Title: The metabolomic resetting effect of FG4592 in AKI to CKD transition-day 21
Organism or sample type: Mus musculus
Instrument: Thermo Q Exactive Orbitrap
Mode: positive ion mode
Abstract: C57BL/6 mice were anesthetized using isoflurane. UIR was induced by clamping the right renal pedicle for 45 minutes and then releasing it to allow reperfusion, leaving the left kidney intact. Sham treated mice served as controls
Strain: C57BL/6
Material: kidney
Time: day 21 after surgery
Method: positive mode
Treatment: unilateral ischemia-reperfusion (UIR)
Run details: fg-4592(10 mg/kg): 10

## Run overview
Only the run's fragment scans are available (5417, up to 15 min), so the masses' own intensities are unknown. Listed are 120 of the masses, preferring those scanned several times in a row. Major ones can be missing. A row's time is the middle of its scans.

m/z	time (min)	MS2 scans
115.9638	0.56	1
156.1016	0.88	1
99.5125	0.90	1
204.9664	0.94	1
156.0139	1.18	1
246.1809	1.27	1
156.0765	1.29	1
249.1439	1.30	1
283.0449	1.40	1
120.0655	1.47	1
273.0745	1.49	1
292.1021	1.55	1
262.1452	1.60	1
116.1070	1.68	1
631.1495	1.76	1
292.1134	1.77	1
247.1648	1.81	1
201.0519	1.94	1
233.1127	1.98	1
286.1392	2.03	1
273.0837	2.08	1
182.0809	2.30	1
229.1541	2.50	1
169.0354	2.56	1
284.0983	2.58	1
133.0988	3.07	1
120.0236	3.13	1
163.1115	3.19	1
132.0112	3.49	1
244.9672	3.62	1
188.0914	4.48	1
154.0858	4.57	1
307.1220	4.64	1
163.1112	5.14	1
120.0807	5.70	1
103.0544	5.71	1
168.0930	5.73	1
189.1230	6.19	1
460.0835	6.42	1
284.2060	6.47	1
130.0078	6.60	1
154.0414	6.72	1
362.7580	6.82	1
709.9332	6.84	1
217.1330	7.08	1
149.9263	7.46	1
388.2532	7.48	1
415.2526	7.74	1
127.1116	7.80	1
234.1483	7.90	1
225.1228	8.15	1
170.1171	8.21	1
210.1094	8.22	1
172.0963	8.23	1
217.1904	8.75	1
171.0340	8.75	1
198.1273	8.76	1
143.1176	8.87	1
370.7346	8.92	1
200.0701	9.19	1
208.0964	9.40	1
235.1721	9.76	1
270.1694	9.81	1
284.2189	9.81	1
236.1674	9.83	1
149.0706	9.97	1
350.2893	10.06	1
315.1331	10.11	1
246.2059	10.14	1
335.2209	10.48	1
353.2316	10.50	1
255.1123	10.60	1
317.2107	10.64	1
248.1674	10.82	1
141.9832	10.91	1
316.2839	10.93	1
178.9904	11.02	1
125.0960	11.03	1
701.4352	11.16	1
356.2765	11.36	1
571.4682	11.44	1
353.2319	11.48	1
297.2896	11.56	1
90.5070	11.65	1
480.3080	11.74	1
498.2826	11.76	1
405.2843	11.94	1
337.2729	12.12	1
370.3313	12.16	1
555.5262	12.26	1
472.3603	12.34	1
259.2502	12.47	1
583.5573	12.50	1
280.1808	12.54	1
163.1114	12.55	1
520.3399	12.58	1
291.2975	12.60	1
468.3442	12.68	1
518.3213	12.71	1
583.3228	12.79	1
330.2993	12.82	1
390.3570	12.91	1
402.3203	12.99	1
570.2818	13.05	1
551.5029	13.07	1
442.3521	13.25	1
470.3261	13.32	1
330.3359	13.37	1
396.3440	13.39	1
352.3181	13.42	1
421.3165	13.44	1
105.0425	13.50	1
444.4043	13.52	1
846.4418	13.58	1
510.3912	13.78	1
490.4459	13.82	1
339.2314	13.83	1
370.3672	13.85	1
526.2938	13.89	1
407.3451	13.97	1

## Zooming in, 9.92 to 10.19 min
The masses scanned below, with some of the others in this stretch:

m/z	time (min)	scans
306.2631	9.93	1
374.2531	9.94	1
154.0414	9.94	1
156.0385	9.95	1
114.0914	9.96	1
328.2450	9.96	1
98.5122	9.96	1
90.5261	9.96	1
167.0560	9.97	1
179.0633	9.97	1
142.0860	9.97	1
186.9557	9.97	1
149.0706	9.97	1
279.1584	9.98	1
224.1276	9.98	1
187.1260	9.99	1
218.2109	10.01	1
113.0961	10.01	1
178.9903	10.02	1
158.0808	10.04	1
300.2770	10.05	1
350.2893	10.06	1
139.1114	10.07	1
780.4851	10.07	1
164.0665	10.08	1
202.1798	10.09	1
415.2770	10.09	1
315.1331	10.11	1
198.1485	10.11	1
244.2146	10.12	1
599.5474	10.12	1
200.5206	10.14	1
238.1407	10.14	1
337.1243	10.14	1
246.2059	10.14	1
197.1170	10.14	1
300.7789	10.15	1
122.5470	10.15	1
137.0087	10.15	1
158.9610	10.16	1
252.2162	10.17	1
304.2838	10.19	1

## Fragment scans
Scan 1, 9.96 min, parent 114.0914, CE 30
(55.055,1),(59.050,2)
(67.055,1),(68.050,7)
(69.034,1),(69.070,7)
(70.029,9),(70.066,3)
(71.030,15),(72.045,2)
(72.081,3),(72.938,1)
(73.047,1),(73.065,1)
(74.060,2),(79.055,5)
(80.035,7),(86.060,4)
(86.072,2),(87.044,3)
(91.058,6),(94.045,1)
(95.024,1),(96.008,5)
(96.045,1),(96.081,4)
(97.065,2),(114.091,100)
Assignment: C6H12NO+; most likely C6H11NO as [M+H]+. No structure assigned. Estimated probability 0.75. The spectrum may be mixed.
Peak formulas, by exact mass:
55.055 C4H7+
59.050 C3H7O+
67.055 C5H7+
68.050 C4H6N+
69.034 C4H5O+
69.070 C5H9+
70.029 C3H4NO+
70.066 C4H8N+
72.045 C3H6NO+
72.081 C4H10N+
73.065 C4H9O+
74.060 C3H8NO+
79.055 C6H7+
86.060 C4H8NO+
96.081 C6H10N+
97.065 C6H9O+
114.091 C6H12NO+ (precursor)
Candidates for C6H11NO [M+H]+, with the chance of each:
Caprolactam, OC1=NCCCCC1: 15%
2-hydroxyhexanenitrile, CCCCC(O)C#N: 6%
not listed: 79%

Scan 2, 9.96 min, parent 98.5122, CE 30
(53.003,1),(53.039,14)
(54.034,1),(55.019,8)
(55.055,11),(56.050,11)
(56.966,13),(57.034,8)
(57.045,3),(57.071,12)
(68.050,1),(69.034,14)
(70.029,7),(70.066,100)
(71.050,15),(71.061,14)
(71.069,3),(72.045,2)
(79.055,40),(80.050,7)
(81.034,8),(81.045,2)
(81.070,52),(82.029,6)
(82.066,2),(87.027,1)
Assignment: No confident match or formula. The spectrum may be mixed.

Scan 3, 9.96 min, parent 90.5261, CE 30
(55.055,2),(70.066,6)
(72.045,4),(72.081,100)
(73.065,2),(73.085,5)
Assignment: Unknown. The spectrum may be mixed.

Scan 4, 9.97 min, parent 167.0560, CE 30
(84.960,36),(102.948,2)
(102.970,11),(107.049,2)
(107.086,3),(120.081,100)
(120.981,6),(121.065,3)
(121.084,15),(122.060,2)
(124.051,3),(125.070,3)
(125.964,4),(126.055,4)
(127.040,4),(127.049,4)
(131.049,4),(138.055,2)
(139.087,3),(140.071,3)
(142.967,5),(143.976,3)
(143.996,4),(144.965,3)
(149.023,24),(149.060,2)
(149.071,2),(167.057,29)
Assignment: Tentative composition C6H7N4O2+. The call may need more than this one scan. Much of the strong signal is not assigned to this ion. The spectrum may be mixed.

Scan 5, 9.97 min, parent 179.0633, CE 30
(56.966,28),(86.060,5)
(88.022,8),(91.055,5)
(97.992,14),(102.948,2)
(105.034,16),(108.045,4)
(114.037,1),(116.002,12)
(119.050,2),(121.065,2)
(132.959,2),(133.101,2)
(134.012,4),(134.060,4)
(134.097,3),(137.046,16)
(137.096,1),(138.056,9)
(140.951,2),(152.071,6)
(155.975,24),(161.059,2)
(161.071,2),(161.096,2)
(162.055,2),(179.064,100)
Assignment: Fragments with one fitting formula: 91.055 C7H7+. Often a marker: 91.055 (benzyl or tropylium); isomers are possible. The spectrum may be mixed.

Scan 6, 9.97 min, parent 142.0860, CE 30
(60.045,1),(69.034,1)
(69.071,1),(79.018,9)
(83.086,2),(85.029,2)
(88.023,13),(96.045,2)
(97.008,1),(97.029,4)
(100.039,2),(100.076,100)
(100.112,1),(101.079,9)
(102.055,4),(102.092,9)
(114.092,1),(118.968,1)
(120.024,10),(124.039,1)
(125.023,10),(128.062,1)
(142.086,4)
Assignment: C7H12NO2+; most likely C7H11NO2 as [M+H]+. No structure assigned. Estimated probability 0.80. The spectrum may be mixed.
Peak formulas, by exact mass:
79.018 C5H3O+
100.076 C5H10NO+
142.086 C7H12NO2+ (precursor)

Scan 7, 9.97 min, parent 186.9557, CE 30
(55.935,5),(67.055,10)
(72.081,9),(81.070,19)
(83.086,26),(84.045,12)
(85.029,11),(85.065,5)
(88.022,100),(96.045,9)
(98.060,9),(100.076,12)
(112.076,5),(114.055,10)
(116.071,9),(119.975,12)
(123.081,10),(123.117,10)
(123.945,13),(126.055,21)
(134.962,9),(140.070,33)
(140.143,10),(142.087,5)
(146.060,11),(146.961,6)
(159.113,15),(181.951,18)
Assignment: Not annotated. The spectrum may be mixed.

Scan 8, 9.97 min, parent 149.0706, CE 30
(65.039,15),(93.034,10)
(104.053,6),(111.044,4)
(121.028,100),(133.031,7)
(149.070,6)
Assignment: Fragments with one fitting formula: 93.034 C6H5O+, 65.039 C5H5+. The spectrum may be mixed.

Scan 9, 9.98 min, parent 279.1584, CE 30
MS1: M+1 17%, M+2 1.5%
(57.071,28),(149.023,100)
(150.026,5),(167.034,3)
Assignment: Tentatively Dibutyl phthalate, CCCCOC(=O)c1ccccc1C(=O)OCCCC or a related isomer (C16H22O4, [M+H]+). Estimated probability 0.55.
Peak formulas, by exact mass:
57.071 C4H9+
149.023 C8H5O3+

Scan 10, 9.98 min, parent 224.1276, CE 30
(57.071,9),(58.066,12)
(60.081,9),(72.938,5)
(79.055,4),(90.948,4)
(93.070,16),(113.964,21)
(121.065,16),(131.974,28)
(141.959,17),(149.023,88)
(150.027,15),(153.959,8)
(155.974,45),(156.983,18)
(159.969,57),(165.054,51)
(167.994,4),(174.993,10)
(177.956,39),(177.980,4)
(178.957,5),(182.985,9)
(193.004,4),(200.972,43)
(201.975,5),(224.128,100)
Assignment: Tentative composition C12H18NO3+. Much of the strong signal is not assigned to this ion. The spectrum may be mixed.

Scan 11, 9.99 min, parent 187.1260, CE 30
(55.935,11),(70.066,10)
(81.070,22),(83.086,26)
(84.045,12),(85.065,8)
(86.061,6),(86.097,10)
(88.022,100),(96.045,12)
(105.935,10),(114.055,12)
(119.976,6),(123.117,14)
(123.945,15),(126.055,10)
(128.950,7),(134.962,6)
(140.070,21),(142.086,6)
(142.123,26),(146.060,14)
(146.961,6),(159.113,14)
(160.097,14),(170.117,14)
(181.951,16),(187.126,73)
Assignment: Tentative composition C9H19N2S+. The call may need more than this one scan. The spectrum may be mixed.

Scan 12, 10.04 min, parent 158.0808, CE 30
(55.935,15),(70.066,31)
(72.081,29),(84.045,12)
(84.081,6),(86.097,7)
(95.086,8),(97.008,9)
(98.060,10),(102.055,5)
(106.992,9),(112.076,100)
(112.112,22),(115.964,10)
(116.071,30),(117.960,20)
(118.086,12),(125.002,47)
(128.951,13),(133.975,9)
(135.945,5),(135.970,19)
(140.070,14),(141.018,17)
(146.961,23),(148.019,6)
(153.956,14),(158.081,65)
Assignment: Composition C7H12NO3+; not identified further. Estimated probability 1.00.
Peak formulas, by exact mass:
70.066 C4H8N+
72.081 C4H10N+
84.045 C4H6NO+
84.081 C5H10N+
86.097 C5H12N+
98.060 C5H8NO+
102.055 C4H8NO2+
112.076 C6H10NO+
116.071 C5H10NO2+
140.070 C7H10NO2+
158.081 C7H12NO3+ (precursor)
Candidates for C7H11NO3 [M+H]+, with the chance of each:
N-acetylproline, CC(=O)N1CCCC1C(=O)O: 10%
not listed: 90%

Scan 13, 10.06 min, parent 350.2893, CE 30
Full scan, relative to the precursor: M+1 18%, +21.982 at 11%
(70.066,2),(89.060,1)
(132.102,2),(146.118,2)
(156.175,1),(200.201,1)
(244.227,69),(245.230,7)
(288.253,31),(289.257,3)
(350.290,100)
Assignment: Composition C18H40NO5+; not identified further. Estimated probability 0.91.
Peak formulas, by exact mass:
244.227 C14H30NO2+
288.253 C16H34NO3+
350.290 C18H40NO5+ (precursor)

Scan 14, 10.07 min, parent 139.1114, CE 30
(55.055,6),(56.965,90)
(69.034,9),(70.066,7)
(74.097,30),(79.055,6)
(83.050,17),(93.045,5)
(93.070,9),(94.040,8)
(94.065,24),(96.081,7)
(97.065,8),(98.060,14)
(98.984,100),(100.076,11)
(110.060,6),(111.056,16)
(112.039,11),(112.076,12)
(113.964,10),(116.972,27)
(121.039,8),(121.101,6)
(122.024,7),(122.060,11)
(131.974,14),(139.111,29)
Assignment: C9H15O+; most likely C9H14O as [M+H]+. No structure assigned. Much of the strong signal is not assigned to this ion. The spectrum may be mixed.

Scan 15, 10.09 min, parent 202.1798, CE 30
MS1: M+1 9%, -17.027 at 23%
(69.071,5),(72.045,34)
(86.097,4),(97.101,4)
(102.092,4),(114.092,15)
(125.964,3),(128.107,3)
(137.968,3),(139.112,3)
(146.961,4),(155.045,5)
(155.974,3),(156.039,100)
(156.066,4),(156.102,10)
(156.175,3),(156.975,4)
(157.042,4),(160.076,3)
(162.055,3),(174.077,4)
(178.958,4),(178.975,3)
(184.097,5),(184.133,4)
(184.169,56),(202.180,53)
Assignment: Composition C11H24NO2+; not identified further. Estimated probability 0.98.
Peak formulas, by exact mass:
69.071 C5H9+
72.045 C3H6NO+
102.092 C5H12NO+
114.092 C6H12NO+
184.169 C11H22NO+
202.180 C11H24NO2+ (precursor)
Candidates for C11H23NO2 [M+H]+, with the chance of each:
11-aminoundecanoicacid, NCCCCCCCCCCC(=O)O: 21%
3-hydroxyundecanamide, CCCCCCCCC(O)CC(N)=O: 11%
CCCCCC(O)CC(=O)NCCC (in silico): 3%
not listed: 65%

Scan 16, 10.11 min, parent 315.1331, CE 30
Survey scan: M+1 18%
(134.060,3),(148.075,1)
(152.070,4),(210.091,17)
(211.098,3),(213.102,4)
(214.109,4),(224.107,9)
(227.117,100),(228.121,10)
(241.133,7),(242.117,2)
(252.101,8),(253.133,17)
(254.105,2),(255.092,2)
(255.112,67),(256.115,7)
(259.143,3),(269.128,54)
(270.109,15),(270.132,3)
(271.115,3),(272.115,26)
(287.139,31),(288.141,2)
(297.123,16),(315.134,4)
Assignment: C17H19N2O4+; most likely C17H18N2O4 as [M+H]+. No structure assigned. Estimated probability 0.96.
Peak formulas, by exact mass:
210.091 C14H12NO+
213.102 C13H13N2O+
224.107 C15H14NO+
227.117 C14H15N2O+
241.133 C15H17N2O+
253.133 C16H17N2O+
255.112 C15H15N2O2+
269.128 C16H17N2O2+
287.139 C16H19N2O3+
297.123 C17H17N2O3+
315.134 C17H19N2O4+ (precursor)
Candidates for C17H18N2O4 [M+H]+, with the chance of each:
C=CC1=C(C)C(=O)NC1=Cc1[nH]c(C=O)c(CCC(=O)O)c1C: 18%
C=CC1=C(C)C(=Cc2[nH]c(C=O)c(CCC(=O)O)c2C)NC1=O: 9%
not listed: 73%

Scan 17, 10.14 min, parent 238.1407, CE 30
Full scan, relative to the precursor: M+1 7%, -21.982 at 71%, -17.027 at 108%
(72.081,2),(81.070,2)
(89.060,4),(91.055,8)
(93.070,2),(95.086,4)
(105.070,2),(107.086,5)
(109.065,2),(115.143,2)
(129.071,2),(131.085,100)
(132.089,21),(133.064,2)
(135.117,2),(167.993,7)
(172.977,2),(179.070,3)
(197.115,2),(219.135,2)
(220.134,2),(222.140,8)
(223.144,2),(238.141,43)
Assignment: C11H21NNaO3+; most likely C11H21NO3 as [M+Na]+. No structure assigned. This ion alone may not settle the call. Estimated probability 0.91.
Peak formulas, by exact mass:
91.055 C7H7+
107.086 C8H11+
131.085 C10H11+
238.141 C11H21NNaO3+ (precursor)

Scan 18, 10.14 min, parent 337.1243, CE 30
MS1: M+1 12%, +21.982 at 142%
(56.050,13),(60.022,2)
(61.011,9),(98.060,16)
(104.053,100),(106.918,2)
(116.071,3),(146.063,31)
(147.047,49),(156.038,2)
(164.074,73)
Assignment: C13H25N2O4S2+; most likely C13H24N2O4S2 as [M+H]+. No structure assigned. Estimated probability 0.99.
Peak formulas, by exact mass:
56.050 C3H6N+
61.011 C2H5S+
98.060 C5H8NO+
104.053 C4H10NS+
146.063 C6H12NOS+
147.047 C6H11O2S+
164.074 C6H14NO2S+
Candidates for C13H24N2O4S2 [M+H]+, with the chance of each:
COC(=O)C(CCSC)NC(=O)C(CCSC)NC(C)=O (in silico): 20%
not listed: 80%

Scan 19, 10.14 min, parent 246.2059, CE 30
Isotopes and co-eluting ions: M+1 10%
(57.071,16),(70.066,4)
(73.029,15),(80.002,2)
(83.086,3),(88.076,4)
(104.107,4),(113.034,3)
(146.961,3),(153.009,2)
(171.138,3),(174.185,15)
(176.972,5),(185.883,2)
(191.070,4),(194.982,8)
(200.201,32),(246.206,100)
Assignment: Tentative composition C13H28NO3+. Estimated probability 0.88.
Peak formulas, by exact mass:
57.071 C4H9+
70.066 C4H8N+
73.029 C3H5O2+
83.086 C6H11+
88.076 C4H10NO+
104.107 C5H14NO+
171.138 C10H19O2+
174.185 C10H24NO+
200.201 C12H26NO+
246.206 C13H28NO3+ (precursor)

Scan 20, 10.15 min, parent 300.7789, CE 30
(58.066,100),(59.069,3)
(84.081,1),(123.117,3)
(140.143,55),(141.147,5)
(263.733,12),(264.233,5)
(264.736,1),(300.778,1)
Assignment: Fragments with one fitting formula: 58.066 C3H8N+. The spectrum may be mixed.

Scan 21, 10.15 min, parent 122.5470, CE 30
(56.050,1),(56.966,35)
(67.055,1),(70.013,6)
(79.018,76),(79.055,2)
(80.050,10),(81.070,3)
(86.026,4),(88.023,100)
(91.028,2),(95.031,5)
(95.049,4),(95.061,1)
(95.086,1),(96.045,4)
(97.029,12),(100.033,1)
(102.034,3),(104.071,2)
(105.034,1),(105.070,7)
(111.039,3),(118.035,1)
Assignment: No confident match or formula. The spectrum may be mixed.

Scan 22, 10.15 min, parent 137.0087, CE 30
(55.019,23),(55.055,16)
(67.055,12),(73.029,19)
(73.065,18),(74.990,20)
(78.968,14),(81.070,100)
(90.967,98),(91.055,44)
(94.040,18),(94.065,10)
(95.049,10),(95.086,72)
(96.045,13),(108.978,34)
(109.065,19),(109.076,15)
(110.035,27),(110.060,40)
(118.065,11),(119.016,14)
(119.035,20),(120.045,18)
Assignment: Neutral losses: C2H4 to 108.978, C2H6O to 90.967. The spectrum may be mixed.

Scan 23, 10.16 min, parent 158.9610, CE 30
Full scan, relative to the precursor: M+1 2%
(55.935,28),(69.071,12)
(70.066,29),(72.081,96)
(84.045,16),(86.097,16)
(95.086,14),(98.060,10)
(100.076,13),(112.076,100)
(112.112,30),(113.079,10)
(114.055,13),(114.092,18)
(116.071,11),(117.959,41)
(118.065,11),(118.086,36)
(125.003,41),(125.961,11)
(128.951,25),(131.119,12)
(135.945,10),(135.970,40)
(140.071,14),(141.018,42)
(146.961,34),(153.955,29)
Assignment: Neutral losses: CH2O to 128.951.

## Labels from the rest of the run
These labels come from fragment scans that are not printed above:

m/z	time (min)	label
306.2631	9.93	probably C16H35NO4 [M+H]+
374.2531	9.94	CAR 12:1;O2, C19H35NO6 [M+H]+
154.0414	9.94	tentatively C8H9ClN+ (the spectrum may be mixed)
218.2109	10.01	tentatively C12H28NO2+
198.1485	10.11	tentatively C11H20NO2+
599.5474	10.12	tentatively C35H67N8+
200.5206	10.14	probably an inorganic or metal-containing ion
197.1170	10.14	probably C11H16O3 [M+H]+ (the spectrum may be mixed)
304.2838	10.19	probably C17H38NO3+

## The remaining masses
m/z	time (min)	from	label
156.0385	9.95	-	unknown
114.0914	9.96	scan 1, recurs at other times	probably C6H11NO [M+H]+ (the spectrum may be mixed) (perhaps background, or a peak's tail)
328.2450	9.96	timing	probably [M+Na]+ of the molecule that gives 306.2631 (C16H35NO4)
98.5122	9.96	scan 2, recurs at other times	unknown (perhaps background, or a peak's tail)
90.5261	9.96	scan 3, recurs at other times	unknown (perhaps background, or a peak's tail)
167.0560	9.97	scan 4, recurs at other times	tentatively C6H7N4O2+ (the spectrum may be mixed) (perhaps background, or a peak's tail)
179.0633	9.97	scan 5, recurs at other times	unknown (perhaps background, or a peak's tail)
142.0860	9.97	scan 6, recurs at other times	probably C7H11NO2 [M+H]+ (the spectrum may be mixed) (perhaps background, or a peak's tail)
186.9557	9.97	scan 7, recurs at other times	unknown (perhaps background, or a peak's tail)
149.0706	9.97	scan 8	unknown
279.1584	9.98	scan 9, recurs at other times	tentatively Dibutyl phthalate or an isomer, C16H22O4 [M+H]+, usually a lab contaminant (perhaps background, or a peak's tail)
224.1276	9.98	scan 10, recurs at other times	tentatively C12H18NO3+ (the spectrum may be mixed) (perhaps background, or a peak's tail)
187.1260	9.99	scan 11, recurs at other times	tentatively C9H19N2S+ (the spectrum may be mixed) (perhaps background, or a peak's tail)
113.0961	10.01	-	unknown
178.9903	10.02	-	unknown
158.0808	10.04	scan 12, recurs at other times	C7H12NO3+ (perhaps background, or a peak's tail)
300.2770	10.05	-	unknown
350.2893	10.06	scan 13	C18H40NO5+
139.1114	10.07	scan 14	probably C9H14O [M+H]+ (the spectrum may be mixed)
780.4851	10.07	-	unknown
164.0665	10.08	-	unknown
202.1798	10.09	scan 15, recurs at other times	C11H24NO2+ (perhaps background, or a peak's tail)
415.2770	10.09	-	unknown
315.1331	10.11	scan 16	probably C17H18N2O4 [M+H]+
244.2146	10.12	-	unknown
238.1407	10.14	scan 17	probably C11H21NO3 [M+Na]+
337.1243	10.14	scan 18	probably C13H24N2O4S2 [M+H]+
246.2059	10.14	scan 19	tentatively C13H28NO3+
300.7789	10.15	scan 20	unknown
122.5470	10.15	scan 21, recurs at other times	unknown (perhaps background, or a peak's tail)
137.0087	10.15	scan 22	unknown
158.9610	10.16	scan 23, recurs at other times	unknown (perhaps background, or a peak's tail)
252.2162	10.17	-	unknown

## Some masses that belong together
- At 9.93 min, 2 masses probably come from one molecule, C16H35NO4: 306.2631 [M+H]+ and 328.2450 [M+Na]+.